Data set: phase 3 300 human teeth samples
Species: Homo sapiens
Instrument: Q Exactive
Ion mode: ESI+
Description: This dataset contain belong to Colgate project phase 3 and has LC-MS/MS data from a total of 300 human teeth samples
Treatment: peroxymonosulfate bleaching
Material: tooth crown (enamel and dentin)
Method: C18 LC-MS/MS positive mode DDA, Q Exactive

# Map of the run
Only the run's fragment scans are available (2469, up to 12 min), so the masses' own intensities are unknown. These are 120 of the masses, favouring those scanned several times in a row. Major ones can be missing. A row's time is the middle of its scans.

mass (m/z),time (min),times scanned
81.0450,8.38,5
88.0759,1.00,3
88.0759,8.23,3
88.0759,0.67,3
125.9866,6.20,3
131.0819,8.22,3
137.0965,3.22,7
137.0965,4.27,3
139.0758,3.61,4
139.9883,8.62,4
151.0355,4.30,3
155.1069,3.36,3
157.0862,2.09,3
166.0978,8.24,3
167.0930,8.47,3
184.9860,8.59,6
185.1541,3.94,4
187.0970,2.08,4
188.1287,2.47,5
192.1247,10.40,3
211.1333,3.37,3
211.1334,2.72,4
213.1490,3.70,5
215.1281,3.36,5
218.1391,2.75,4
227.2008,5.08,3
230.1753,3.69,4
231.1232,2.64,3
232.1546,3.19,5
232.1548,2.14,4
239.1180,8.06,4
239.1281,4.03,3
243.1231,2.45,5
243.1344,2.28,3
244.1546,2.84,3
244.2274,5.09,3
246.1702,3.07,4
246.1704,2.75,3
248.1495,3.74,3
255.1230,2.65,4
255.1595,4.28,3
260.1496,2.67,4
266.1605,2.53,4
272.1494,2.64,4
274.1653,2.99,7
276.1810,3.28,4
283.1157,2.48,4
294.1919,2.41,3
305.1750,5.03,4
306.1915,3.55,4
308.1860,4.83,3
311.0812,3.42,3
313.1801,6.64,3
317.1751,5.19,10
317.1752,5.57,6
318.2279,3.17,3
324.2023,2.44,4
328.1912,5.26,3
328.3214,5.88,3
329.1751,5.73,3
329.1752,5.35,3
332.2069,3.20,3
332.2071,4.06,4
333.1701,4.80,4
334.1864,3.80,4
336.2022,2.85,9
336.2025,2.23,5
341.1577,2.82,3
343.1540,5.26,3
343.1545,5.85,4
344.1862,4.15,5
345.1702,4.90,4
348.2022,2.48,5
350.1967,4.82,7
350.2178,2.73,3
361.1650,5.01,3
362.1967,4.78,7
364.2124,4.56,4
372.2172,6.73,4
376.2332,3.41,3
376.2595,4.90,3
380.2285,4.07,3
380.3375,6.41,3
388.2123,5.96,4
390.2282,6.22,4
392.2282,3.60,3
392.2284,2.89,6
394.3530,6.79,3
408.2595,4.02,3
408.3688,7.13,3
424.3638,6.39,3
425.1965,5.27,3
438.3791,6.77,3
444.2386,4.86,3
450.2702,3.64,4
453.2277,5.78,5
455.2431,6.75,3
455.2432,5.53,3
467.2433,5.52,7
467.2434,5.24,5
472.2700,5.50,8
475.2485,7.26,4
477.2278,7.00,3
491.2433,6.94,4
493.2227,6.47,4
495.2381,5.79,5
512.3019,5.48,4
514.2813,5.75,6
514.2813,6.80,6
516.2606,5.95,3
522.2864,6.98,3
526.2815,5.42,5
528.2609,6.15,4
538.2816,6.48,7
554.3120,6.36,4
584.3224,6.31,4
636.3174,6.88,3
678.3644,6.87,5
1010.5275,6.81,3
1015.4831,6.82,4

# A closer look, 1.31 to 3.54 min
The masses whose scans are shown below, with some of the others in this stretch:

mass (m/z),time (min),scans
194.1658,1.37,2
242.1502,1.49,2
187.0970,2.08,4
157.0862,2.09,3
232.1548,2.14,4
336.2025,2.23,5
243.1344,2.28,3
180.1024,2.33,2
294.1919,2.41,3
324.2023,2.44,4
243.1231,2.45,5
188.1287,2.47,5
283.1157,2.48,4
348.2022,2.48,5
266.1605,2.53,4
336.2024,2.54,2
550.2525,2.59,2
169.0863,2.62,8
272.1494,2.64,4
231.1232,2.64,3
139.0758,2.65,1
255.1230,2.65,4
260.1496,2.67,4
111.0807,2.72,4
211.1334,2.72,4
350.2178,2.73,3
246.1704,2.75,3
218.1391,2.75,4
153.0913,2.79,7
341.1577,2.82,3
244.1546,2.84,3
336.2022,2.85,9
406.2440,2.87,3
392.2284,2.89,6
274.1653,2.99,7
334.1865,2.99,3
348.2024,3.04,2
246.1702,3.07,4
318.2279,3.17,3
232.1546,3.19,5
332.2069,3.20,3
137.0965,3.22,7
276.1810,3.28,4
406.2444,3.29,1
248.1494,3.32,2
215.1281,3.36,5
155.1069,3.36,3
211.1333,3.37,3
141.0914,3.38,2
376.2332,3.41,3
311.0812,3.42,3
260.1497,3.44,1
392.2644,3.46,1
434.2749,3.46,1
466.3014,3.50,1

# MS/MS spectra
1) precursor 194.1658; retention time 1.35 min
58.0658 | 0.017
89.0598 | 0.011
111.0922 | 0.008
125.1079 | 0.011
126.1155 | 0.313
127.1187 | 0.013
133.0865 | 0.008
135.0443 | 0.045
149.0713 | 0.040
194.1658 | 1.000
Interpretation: Best ion formula, uncertain: C11H20N3+. This ion alone may not settle the call. Confidence 0.70.
Assigned peaks: 58.0658: C3H8N+; 194.1658: C11H20N3+ precursor

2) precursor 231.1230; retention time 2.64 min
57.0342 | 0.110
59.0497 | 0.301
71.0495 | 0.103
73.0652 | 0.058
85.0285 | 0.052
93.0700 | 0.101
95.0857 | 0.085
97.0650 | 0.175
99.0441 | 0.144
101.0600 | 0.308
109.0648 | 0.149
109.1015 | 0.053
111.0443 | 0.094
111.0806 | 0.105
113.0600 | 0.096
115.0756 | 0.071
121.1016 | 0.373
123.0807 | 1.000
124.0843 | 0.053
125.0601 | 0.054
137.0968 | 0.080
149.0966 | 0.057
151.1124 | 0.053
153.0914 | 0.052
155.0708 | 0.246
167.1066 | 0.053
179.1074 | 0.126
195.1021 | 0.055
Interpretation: Best ion formula, uncertain: C11H19O5+. Confidence 0.62.
Assigned peaks: 57.0342: C3H5O+; 59.0497: C3H7O+; 71.0495: C4H7O+; 73.0652: C4H9O+; 85.0285: C4H5O2+; 93.0700: C7H9+; 95.0857: C7H11+; 97.0650: C6H9O+; 99.0441: C5H7O2+; 101.0600: C5H9O2+; 109.0648: C7H9O+; 109.1015: C8H13+; 111.0443: C6H7O2+; 111.0806: C7H11O+; 113.0600: C6H9O2+; 115.0756: C6H11O2+; 121.1016: C9H13+; 125.0601: C7H9O2+; 137.0968: C9H13O+ loss of C2H6O4; 149.0966: C10H13O+; 151.1124: C10H15O+ loss of CH4O4; 153.0914: C9H13O2+ loss of C2H6O3; 155.0708: C8H11O3+ loss of C3H8O2; 167.1066: C10H15O2+ loss of CH2O2 + H2O; 195.1021: C11H15O3+ loss of 2 H2O

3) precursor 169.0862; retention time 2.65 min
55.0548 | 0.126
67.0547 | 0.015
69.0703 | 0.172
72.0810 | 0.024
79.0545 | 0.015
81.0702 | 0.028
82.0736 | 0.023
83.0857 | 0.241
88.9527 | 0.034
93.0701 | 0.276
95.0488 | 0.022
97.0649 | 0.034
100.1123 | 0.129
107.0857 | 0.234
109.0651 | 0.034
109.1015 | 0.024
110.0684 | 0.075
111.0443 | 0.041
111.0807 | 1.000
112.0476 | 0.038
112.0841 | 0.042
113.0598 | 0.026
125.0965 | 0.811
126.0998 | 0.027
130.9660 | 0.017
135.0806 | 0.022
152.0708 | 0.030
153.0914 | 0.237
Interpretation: Composition C9H13O3+; not identified further. Confidence 1.00.
Assigned peaks: 55.0548: C4H7+; 69.0703: C5H9+; 83.0857: C6H11+ loss of C3H2O3; 93.0701: C7H9+ loss of C2H4O3; 107.0857: C8H11+ loss of CH2O3; 111.0443: C6H7O2+ loss of C3H6O; 111.0807: C7H11O+ loss of C2H2O2; 125.0965: C8H13O+ loss of CO2

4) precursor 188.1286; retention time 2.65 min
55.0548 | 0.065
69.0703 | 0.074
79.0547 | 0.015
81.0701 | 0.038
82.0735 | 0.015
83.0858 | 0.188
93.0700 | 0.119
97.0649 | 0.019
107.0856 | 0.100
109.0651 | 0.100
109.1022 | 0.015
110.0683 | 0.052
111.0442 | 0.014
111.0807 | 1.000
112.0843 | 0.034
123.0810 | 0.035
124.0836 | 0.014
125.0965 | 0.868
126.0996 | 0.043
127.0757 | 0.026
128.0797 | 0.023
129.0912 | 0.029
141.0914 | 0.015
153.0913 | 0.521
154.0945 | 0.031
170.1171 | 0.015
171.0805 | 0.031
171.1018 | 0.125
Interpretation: Composition C9H18NO3+; not identified further. Confidence 1.00. Class: Lactones.
Assigned peaks: 55.0548: C4H7+; 69.0703: C5H9+; 83.0858: C6H11+; 93.0700: C7H9+; 107.0856: C8H11+; 109.0651: C7H9O+; 111.0807: C7H11O+ loss of C2H7NO2; 125.0965: C8H13O+ loss of CH5NO2; 153.0913: C9H13O2+ loss of H2O + NH3; 171.1018: C9H15O3+ loss of NH3

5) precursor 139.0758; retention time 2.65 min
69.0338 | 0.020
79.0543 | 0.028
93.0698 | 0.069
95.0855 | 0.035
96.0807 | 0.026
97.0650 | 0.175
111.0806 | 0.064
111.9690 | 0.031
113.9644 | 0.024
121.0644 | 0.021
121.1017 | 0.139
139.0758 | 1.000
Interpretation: Composition C8H11O2+; not identified further. Confidence 1.00.
Ranked candidates for C8H10O2 [M+H]+: Anisyl alcohol, COc1ccc(CO)cc1 (5%); [(E)-hex-2-en-4-ynyl] acetate, CC#CC=CCOC(C)=O (4%); 3-Acetyl-2,5-dimethylfuran, CC(=O)c1cc(C)oc1C (3%); not listed (88%)
Assigned peaks: 69.0338: C4H5O+ loss of C4H6O; 79.0543: C6H7+ loss of C2H4O2; 93.0698: C7H9+ loss of CH2O2; 95.0855: C7H11+ loss of CO2; 97.0650: C6H9O+ loss of C2H2O; 111.0806: C7H11O+ loss of CO; 121.0644: C8H9O+ loss of H2O; 139.0758: C8H11O2+ precursor

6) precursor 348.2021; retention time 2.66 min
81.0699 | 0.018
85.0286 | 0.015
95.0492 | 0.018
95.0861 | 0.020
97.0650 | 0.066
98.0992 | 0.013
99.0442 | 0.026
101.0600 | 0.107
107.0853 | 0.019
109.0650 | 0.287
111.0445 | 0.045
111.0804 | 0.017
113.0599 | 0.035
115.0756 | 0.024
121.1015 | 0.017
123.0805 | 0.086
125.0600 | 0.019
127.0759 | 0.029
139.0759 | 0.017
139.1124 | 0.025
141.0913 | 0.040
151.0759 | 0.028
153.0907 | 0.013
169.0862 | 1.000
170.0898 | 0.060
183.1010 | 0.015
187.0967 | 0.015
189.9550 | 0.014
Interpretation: C16H30NO7+; most likely C16H26O7 as [M+NH4]+. No structure assigned. Confidence 0.93.
Assigned peaks: 97.0650: C6H9O+; 101.0600: C5H9O2+; 109.0650: C7H9O+; 111.0445: C6H7O2+; 141.0913: C8H13O2+; 169.0862: C9H13O3+

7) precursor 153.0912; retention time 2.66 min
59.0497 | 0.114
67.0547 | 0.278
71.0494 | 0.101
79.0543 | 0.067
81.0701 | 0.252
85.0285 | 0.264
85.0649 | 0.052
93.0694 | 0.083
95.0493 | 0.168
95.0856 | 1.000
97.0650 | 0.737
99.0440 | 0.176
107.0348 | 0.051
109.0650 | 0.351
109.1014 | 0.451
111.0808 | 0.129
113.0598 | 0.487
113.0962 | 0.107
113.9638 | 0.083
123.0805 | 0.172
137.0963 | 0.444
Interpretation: Composition C9H13O2+; not identified further. Confidence 1.00.
Assigned peaks: 59.0497: C3H7O+ loss of C6H6O; 67.0547: C5H7+ loss of C4H6O2; 71.0494: C4H7O+ loss of C5H6O; 79.0543: C6H7+ loss of C3H6O2; 81.0701: C6H9+ loss of C3H4O2; 85.0285: C4H5O2+ loss of C5H8; 85.0649: C5H9O+ loss of C4H4O; 93.0694: C7H9+ loss of C2H4O2; 95.0493: C6H7O+ loss of C3H6O; 95.0856: C7H11+ loss of C2H2O2; 97.0650: C6H9O+ loss of C3H4O; 99.0440: C5H7O2+ loss of C4H6; 109.0650: C7H9O+ loss of C2H4O; 109.1014: C8H13+ loss of CO2; 111.0808: C7H11O+ loss of C2H2O; 113.0598: C6H9O2+ loss of C3H4

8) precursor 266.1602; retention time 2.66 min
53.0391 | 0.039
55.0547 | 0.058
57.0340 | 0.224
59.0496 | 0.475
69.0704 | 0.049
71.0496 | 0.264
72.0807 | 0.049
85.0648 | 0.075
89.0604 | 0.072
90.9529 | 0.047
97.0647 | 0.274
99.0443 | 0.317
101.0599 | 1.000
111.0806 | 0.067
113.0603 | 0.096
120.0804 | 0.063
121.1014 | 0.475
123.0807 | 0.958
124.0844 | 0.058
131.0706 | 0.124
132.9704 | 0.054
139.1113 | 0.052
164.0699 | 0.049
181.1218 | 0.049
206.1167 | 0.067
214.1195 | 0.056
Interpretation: C11H24NO6+; most likely C11H20O6 as [M+NH4]+. No structure assigned. Confidence 0.92.
Assigned peaks: 55.0547: C4H7+; 57.0340: C3H5O+; 59.0496: C3H7O+; 69.0704: C5H9+; 71.0496: C4H7O+; 85.0648: C5H9O+; 89.0604: C4H9O2+; 97.0647: C6H9O+; 99.0443: C5H7O2+; 101.0599: C5H9O2+; 111.0806: C7H11O+; 113.0603: C6H9O2+; 121.1014: C9H13+; 131.0706: C6H11O3+; 139.1113: C9H15O+

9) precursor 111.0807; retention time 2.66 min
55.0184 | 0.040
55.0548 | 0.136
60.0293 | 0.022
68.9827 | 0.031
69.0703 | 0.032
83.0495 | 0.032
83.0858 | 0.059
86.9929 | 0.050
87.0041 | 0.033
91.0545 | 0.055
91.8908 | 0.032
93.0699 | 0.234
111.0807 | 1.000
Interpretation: Composition C7H11O+; not identified further. Confidence 1.00.
Assigned peaks: 55.0184: C3H3O+ loss of C4H8; 55.0548: C4H7+ loss of C3H4O; 69.0703: C5H9+ loss of C2H2O; 83.0495: C5H7O+ loss of C2H4; 83.0858: C6H11+ loss of CO; 93.0699: C7H9+ loss of H2O; 111.0807: C7H11O+ precursor

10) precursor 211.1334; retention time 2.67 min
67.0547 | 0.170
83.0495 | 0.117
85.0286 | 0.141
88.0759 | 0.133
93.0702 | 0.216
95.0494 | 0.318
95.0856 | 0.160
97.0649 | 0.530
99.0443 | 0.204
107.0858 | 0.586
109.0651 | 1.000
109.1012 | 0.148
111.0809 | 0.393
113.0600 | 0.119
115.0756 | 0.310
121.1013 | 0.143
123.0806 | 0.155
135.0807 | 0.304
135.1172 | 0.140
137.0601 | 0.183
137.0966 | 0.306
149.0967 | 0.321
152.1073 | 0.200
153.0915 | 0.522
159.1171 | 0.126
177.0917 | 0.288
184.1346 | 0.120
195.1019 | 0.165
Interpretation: Composition C12H19O3+; not identified further. Confidence 1.00.
Assigned peaks: 67.0547: C5H7+; 83.0495: C5H7O+; 85.0286: C4H5O2+; 93.0702: C7H9+; 95.0494: C6H7O+; 95.0856: C7H11+; 97.0649: C6H9O+; 99.0443: C5H7O2+; 107.0858: C8H11+; 109.0651: C7H9O+; 109.1012: C8H13+; 111.0809: C7H11O+; 113.0600: C6H9O2+ loss of C6H10O; 115.0756: C6H11O2+ loss of C6H8O; 121.1013: C9H13+ loss of C3H6O3; 135.0807: C9H11O+ loss of C3H8O2; 135.1172: C10H15+ loss of C2H4O3; 137.0601: C8H9O2+ loss of C4H10O; 137.0966: C9H13O+ loss of C3H6O2; 149.0967: C10H13O+ loss of C2H6O2; 153.0915: C9H13O2+ loss of C3H6O; 177.0917: C11H13O2+; 195.1019: C11H15O3+ loss of CH4

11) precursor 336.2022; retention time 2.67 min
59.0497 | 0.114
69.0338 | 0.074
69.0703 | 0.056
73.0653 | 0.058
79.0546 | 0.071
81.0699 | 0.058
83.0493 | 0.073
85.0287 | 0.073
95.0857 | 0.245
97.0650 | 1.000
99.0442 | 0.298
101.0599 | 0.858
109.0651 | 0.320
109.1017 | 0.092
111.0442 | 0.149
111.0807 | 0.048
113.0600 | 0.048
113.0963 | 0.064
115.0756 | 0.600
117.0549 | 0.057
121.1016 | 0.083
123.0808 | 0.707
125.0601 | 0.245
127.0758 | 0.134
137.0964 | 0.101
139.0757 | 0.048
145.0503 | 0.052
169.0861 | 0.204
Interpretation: C15H30NO7+; most likely C15H26O7 as [M+NH4]+. No structure assigned. Confidence 0.88.
Assigned peaks: 59.0497: C3H7O+; 69.0338: C4H5O+; 69.0703: C5H9+; 73.0653: C4H9O+; 79.0546: C6H7+; 81.0699: C6H9+; 83.0493: C5H7O+; 85.0287: C4H5O2+; 95.0857: C7H11+; 97.0650: C6H9O+; 99.0442: C5H7O2+; 101.0599: C5H9O2+; 109.0651: C7H9O+; 109.1017: C8H13+; 111.0442: C6H7O2+; 111.0807: C7H11O+; 113.0600: C6H9O2+; 113.0963: C7H13O+; 115.0756: C6H11O2+; 117.0549: C5H9O3+; 121.1016: C9H13+; 125.0601: C7H9O2+; 127.0758: C7H11O2+; 137.0964: C9H13O+; 139.0757: C8H11O2+; 145.0503: C6H9O4+; 169.0861: C9H13O3+

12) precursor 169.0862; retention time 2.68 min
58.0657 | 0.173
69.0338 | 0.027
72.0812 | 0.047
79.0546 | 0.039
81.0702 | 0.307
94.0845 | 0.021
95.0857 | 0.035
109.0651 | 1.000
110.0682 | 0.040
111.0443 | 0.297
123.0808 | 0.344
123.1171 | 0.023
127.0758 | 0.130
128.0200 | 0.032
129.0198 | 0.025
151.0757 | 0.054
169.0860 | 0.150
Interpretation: Composition C9H13O3+; not identified further. Confidence 1.00.
Assigned peaks: 81.0702: C6H9+ loss of C3H4O3; 109.0651: C7H9O+ loss of C2H4O2; 111.0443: C6H7O2+ loss of C3H6O; 127.0758: C7H11O2+ loss of C2H2O; 151.0757: C9H11O2+ loss of H2O; 169.0860: C9H13O3+ precursor

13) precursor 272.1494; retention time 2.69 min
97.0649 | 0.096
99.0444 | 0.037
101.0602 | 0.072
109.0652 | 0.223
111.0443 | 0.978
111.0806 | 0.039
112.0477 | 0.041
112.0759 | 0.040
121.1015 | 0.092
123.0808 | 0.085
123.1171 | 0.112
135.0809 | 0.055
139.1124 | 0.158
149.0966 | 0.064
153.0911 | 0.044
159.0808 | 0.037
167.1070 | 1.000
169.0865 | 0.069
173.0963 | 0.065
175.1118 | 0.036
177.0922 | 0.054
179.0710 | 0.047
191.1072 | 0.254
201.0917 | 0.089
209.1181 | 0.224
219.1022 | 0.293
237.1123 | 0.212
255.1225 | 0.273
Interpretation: C13H22NO5+; most likely C13H18O5 as [M+NH4]+. No structure assigned. Confidence 0.98.
Assigned peaks: 97.0649: C6H9O+; 101.0602: C5H9O2+; 109.0652: C7H9O+; 111.0443: C6H7O2+; 121.1015: C9H13+; 123.1171: C9H15+; 135.0809: C9H11O+; 139.1124: C9H15O+; 149.0966: C10H13O+; 153.0911: C9H13O2+; 167.1070: C10H15O2+; 169.0865: C9H13O3+; 173.0963: C12H13O+; 177.0922: C11H13O2+; 179.0710: C10H11O3+; 191.1072: C12H15O2+; 201.0917: C13H13O2+; 209.1181: C12H17O3+ loss of CH5NO2; 219.1022: C13H15O3+ loss of 2 H2O + NH3; 237.1123: C13H17O4+ loss of H2O + NH3; 255.1225: C13H19O5+ loss of NH3

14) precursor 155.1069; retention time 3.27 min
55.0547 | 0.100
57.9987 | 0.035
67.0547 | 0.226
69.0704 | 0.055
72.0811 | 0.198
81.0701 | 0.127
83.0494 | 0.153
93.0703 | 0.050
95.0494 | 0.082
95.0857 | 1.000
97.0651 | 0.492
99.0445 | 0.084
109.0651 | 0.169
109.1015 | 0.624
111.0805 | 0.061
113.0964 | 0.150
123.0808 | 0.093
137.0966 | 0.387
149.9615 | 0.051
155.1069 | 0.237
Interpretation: C9H15O2+; most likely C9H14O2 as [M+H]+. No structure assigned. Confidence 0.87.
Assigned peaks: 55.0547: C4H7+; 67.0547: C5H7+ loss of C4H8O2; 69.0704: C5H9+ loss of C4H6O2; 81.0701: C6H9+ loss of C3H6O2; 83.0494: C5H7O+ loss of C4H8O; 93.0703: C7H9+ loss of C2H6O2; 95.0494: C6H7O+ loss of C3H8O; 95.0857: C7H11+ loss of C2H4O2; 97.0651: C6H9O+ loss of C3H6O; 99.0445: C5H7O2+ loss of C4H8; 109.0651: C7H9O+ loss of C2H6O; 109.1015: C8H13+ loss of CH2O2; 111.0805: C7H11O+ loss of C2H4O; 113.0964: C7H13O+ loss of C2H2O; 137.0966: C9H13O+ loss of H2O; 155.1069: C9H15O2+ precursor

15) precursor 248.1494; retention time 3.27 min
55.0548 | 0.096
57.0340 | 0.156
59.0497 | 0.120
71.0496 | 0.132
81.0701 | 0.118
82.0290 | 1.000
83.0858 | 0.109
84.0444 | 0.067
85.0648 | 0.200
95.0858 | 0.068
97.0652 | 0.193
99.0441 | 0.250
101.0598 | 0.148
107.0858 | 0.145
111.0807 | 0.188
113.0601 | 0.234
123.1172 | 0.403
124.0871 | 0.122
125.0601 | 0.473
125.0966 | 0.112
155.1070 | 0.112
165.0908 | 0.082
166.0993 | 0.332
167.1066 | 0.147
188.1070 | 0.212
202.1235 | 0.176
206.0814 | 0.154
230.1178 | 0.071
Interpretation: Best ion formula, uncertain: C11H22NO5+. A better scan would help confirm this. Confidence 0.76.
Assigned peaks: 55.0548: C4H7+; 57.0340: C3H5O+; 59.0497: C3H7O+; 71.0496: C4H7O+; 81.0701: C6H9+; 82.0290: C4H4NO+; 83.0858: C6H11+; 84.0444: C4H6NO+; 85.0648: C5H9O+; 95.0858: C7H11+; 97.0652: C6H9O+; 99.0441: C5H7O2+; 101.0598: C5H9O2+; 107.0858: C8H11+; 111.0807: C7H11O+; 113.0601: C6H9O2+; 123.1172: C9H15+; 125.0601: C7H9O2+; 125.0966: C8H13O+; 155.1070: C9H15O2+ loss of C2H7NO3; 165.0908: C10H13O2+; 166.0993: C10H14O2+•; 167.1066: C10H15O2+

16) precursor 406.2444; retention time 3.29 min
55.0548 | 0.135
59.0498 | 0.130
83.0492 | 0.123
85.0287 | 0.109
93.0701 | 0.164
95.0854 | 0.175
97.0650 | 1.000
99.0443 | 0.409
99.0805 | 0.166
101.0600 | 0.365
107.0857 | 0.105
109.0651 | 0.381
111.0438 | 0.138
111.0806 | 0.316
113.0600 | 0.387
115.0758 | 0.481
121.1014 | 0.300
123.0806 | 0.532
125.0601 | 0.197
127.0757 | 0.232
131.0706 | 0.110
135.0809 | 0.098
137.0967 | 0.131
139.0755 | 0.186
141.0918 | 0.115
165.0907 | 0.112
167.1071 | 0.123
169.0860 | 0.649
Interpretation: C19H36NO8+; most likely C19H32O8 as [M+NH4]+. No structure assigned. Confidence 0.88.
Assigned peaks: 55.0548: C4H7+; 59.0498: C3H7O+; 83.0492: C5H7O+; 85.0287: C4H5O2+; 93.0701: C7H9+; 95.0854: C7H11+; 97.0650: C6H9O+; 99.0443: C5H7O2+; 99.0805: C6H11O+; 101.0600: C5H9O2+; 107.0857: C8H11+; 109.0651: C7H9O+; 111.0438: C6H7O2+; 111.0806: C7H11O+; 113.0600: C6H9O2+; 115.0758: C6H11O2+; 121.1014: C9H13+; 125.0601: C7H9O2+; 127.0757: C7H11O2+; 131.0706: C6H11O3+; 135.0809: C9H11O+; 137.0967: C9H13O+; 139.0755: C8H11O2+; 141.0918: C8H13O2+; 165.0907: C10H13O2+; 167.1071: C10H15O2+; 169.0860: C9H13O3+

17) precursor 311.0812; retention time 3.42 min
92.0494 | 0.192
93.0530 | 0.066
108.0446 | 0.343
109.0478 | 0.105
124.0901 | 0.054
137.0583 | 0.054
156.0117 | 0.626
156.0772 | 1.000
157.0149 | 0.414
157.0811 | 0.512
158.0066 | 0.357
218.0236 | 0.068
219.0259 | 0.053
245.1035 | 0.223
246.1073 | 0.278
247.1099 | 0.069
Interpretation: [M+H]+ of C12H14N4O4S, probably Sulfadimethoxine, COc1cc(NS(=O)(=O)c2ccc(N)cc2)nc(OC)n1. Confidence 0.77. Class: Benzene and substituted derivatives.
Ranked candidates for C12H14N4O4S [M+H]+: Sulfadimethoxine, COc1cc(NS(=O)(=O)c2ccc(N)cc2)nc(OC)n1 (77%); sulphamoprine, COc1cc(OC)nc(NS(=O)(=O)c2ccc(N)cc2)n1 (9%); Sulfadoxine, COc1ncnc(NS(=O)(=O)c2ccc(N)cc2)c1OC (5%); not listed (9%)
Assigned peaks: 92.0494: C6H6N+; 108.0446: C6H6NO+; 156.0117: C6H6NO2S+; 156.0772: C6H10N3O2+; 218.0236: C6H8N3O4S+ loss of C6H7N; 245.1035: C12H13N4O2+ loss of H2O2S

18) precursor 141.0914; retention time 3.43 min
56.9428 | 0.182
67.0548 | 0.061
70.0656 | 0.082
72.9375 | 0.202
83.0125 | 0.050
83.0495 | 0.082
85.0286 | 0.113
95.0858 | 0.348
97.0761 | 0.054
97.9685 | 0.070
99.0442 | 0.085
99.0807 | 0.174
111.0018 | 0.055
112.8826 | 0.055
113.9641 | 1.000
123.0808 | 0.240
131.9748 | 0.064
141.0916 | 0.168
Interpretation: C8H13O2+; most likely C8H12O2 as [M+H]+. No structure assigned. Some main peaks are unassigned, so the spectrum may be mixed.

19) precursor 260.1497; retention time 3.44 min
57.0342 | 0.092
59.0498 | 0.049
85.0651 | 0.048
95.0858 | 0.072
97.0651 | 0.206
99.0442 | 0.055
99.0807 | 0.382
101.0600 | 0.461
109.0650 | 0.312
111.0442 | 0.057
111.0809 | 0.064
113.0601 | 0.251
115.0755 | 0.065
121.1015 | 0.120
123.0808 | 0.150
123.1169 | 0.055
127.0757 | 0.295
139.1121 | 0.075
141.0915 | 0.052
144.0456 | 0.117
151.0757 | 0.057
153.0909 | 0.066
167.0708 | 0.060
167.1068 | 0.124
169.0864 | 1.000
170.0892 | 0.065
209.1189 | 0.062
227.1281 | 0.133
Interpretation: C12H22NO5+; most likely C12H18O5 as [M+NH4]+. No structure assigned. Confidence 0.70.
Assigned peaks: 57.0342: C3H5O+; 59.0498: C3H7O+; 85.0651: C5H9O+; 95.0858: C7H11+; 97.0651: C6H9O+; 99.0442: C5H7O2+; 99.0807: C6H11O+; 101.0600: C5H9O2+; 109.0650: C7H9O+; 111.0442: C6H7O2+; 111.0809: C7H11O+; 113.0601: C6H9O2+; 115.0755: C6H11O2+; 121.1015: C9H13+; 123.1169: C9H15+; 127.0757: C7H11O2+; 139.1121: C9H15O+; 141.0915: C8H13O2+; 151.0757: C9H11O2+; 153.0909: C9H13O2+; 167.0708: C9H11O3+; 167.1068: C10H15O2+ loss of C2H7NO3; 169.0864: C9H13O3+ loss of C3H9NO2

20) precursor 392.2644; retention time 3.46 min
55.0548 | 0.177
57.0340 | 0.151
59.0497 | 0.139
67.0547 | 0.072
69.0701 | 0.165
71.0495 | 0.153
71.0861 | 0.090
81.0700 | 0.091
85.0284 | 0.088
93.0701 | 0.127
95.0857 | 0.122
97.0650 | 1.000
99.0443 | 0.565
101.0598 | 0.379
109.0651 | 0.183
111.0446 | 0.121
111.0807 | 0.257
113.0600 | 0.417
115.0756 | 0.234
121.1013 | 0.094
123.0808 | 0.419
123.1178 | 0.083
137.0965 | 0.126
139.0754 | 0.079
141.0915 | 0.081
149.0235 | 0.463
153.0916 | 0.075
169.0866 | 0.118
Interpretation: C19H38NO7+; most likely C19H34O7 as [M+NH4]+. No structure assigned. Confidence 0.88.
Assigned peaks: 55.0548: C4H7+; 57.0340: C3H5O+; 59.0497: C3H7O+; 67.0547: C5H7+; 69.0701: C5H9+; 71.0495: C4H7O+; 71.0861: C5H11+; 81.0700: C6H9+; 85.0284: C4H5O2+; 93.0701: C7H9+; 95.0857: C7H11+; 97.0650: C6H9O+; 99.0443: C5H7O2+; 101.0598: C5H9O2+; 109.0651: C7H9O+; 111.0446: C6H7O2+; 111.0807: C7H11O+; 113.0600: C6H9O2+; 115.0756: C6H11O2+; 121.1013: C9H13+; 123.1178: C9H15+; 137.0965: C9H13O+; 139.0754: C8H11O2+; 141.0915: C8H13O2+; 149.0235: C8H5O3+; 153.0916: C9H13O2+; 169.0866: C9H13O3+

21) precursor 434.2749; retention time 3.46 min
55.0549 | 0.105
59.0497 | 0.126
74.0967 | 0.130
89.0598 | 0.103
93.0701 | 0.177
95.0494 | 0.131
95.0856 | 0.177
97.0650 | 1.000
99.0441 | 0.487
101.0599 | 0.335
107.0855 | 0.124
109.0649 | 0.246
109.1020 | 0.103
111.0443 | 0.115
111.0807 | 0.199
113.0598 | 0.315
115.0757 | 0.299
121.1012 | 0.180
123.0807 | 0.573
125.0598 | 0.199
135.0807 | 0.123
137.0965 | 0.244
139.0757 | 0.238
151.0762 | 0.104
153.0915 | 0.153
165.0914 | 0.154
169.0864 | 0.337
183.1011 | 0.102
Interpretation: C21H40NO8+; most likely C21H36O8 as [M+NH4]+. No structure assigned. Confidence 0.87.
Assigned peaks: 55.0549: C4H7+; 59.0497: C3H7O+; 89.0598: C4H9O2+; 93.0701: C7H9+; 95.0494: C6H7O+; 95.0856: C7H11+; 97.0650: C6H9O+; 99.0441: C5H7O2+; 101.0599: C5H9O2+; 107.0855: C8H11+; 109.0649: C7H9O+; 109.1020: C8H13+; 111.0443: C6H7O2+; 111.0807: C7H11O+; 113.0598: C6H9O2+; 115.0757: C6H11O2+; 121.1012: C9H13+; 125.0598: C7H9O2+; 135.0807: C9H11O+; 137.0965: C9H13O+; 139.0757: C8H11O2+; 151.0762: C9H11O2+; 153.0915: C9H13O2+; 165.0914: C10H13O2+; 169.0864: C9H13O3+

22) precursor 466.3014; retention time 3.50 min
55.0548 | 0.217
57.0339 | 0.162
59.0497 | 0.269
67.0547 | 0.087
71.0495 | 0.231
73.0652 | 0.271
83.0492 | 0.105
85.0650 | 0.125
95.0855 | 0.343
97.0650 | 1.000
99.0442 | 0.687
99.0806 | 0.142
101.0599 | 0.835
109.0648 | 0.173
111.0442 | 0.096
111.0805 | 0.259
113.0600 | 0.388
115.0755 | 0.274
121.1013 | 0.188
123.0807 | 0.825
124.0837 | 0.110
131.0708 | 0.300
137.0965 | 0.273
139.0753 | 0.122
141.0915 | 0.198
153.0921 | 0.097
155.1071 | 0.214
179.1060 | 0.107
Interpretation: C22H44NO9+; most likely C22H40O9 as [M+NH4]+. No structure assigned. Confidence 0.90.
Assigned peaks: 55.0548: C4H7+; 57.0339: C3H5O+; 59.0497: C3H7O+; 67.0547: C5H7+; 71.0495: C4H7O+; 73.0652: C4H9O+; 83.0492: C5H7O+; 85.0650: C5H9O+; 95.0855: C7H11+; 97.0650: C6H9O+; 99.0442: C5H7O2+; 99.0806: C6H11O+; 101.0599: C5H9O2+; 109.0648: C7H9O+; 111.0442: C6H7O2+; 111.0805: C7H11O+; 113.0600: C6H9O2+; 115.0755: C6H11O2+; 121.1013: C9H13+; 131.0708: C6H11O3+; 137.0965: C9H13O+; 139.0753: C8H11O2+; 141.0915: C8H13O2+; 153.0921: C9H13O2+; 155.1071: C9H15O2+

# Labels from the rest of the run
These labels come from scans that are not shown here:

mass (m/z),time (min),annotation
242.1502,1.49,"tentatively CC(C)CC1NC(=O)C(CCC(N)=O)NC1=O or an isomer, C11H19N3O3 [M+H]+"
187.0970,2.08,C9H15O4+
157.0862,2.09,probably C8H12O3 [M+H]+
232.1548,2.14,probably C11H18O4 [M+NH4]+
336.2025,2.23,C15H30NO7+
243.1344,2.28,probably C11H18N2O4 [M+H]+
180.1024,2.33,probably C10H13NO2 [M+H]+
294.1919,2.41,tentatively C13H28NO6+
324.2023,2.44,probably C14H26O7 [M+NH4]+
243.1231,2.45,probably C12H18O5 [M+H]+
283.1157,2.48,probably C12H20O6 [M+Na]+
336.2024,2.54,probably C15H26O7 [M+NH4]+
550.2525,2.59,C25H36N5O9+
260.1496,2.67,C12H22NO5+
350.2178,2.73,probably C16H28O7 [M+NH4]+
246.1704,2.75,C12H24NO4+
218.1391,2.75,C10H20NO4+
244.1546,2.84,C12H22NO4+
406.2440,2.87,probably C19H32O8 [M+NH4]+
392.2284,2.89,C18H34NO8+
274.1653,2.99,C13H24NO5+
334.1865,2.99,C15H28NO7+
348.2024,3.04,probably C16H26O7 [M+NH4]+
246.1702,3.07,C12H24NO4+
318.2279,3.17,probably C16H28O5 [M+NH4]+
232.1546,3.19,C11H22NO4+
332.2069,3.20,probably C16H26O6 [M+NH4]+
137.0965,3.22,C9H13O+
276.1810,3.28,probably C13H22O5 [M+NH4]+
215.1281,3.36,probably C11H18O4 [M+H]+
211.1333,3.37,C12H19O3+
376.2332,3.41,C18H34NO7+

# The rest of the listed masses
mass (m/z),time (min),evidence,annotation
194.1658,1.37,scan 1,tentatively C11H20N3+
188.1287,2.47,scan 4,C9H18NO3+
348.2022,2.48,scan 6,probably C16H26O7 [M+NH4]+
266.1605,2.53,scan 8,probably C11H20O6 [M+NH4]+
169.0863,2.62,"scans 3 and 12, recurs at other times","C9H13O3+ (perhaps background, or a peak's tail)"
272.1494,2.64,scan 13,probably C13H18O5 [M+NH4]+
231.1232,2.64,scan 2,tentatively C11H19O5+
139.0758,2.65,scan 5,C8H11O2+
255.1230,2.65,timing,probably [M+H]+ of the molecule that gives 272.1494 (C13H18O5)
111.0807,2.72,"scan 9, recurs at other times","C7H11O+ (perhaps background, or a peak's tail)"
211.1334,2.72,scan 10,C12H19O3+
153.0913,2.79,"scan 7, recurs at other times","C9H13O2+ (perhaps background, or a peak's tail)"
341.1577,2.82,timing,probably [M+Na]+ of the molecule that gives 336.2022 (C15H26O7)
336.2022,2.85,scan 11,probably C15H26O7 [M+NH4]+
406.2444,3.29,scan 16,probably C19H32O8 [M+NH4]+
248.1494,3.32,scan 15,tentatively C11H22NO5+
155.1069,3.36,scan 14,probably C9H14O2 [M+H]+
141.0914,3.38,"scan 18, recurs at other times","probably C8H12O2 [M+H]+ (the spectrum may be mixed) (perhaps background, or a peak's tail)"
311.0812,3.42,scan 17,"likely Sulfadimethoxine, C12H14N4O4S [M+H]+, often an added standard"
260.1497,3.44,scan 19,probably C12H18O5 [M+NH4]+
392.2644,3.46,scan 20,probably C19H34O7 [M+NH4]+
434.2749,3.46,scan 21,probably C21H36O8 [M+NH4]+
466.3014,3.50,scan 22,probably C22H40O9 [M+NH4]+

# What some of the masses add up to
- At 2.64 min, 2 masses probably come from one molecule, C13H18O5: 272.1494 [M+NH4]+ and 255.1230 [M+H]+.
- At 2.85 min, 2 masses probably come from one molecule, C15H26O7: 336.2022 [M+NH4]+ and 341.1577 [M+Na]+.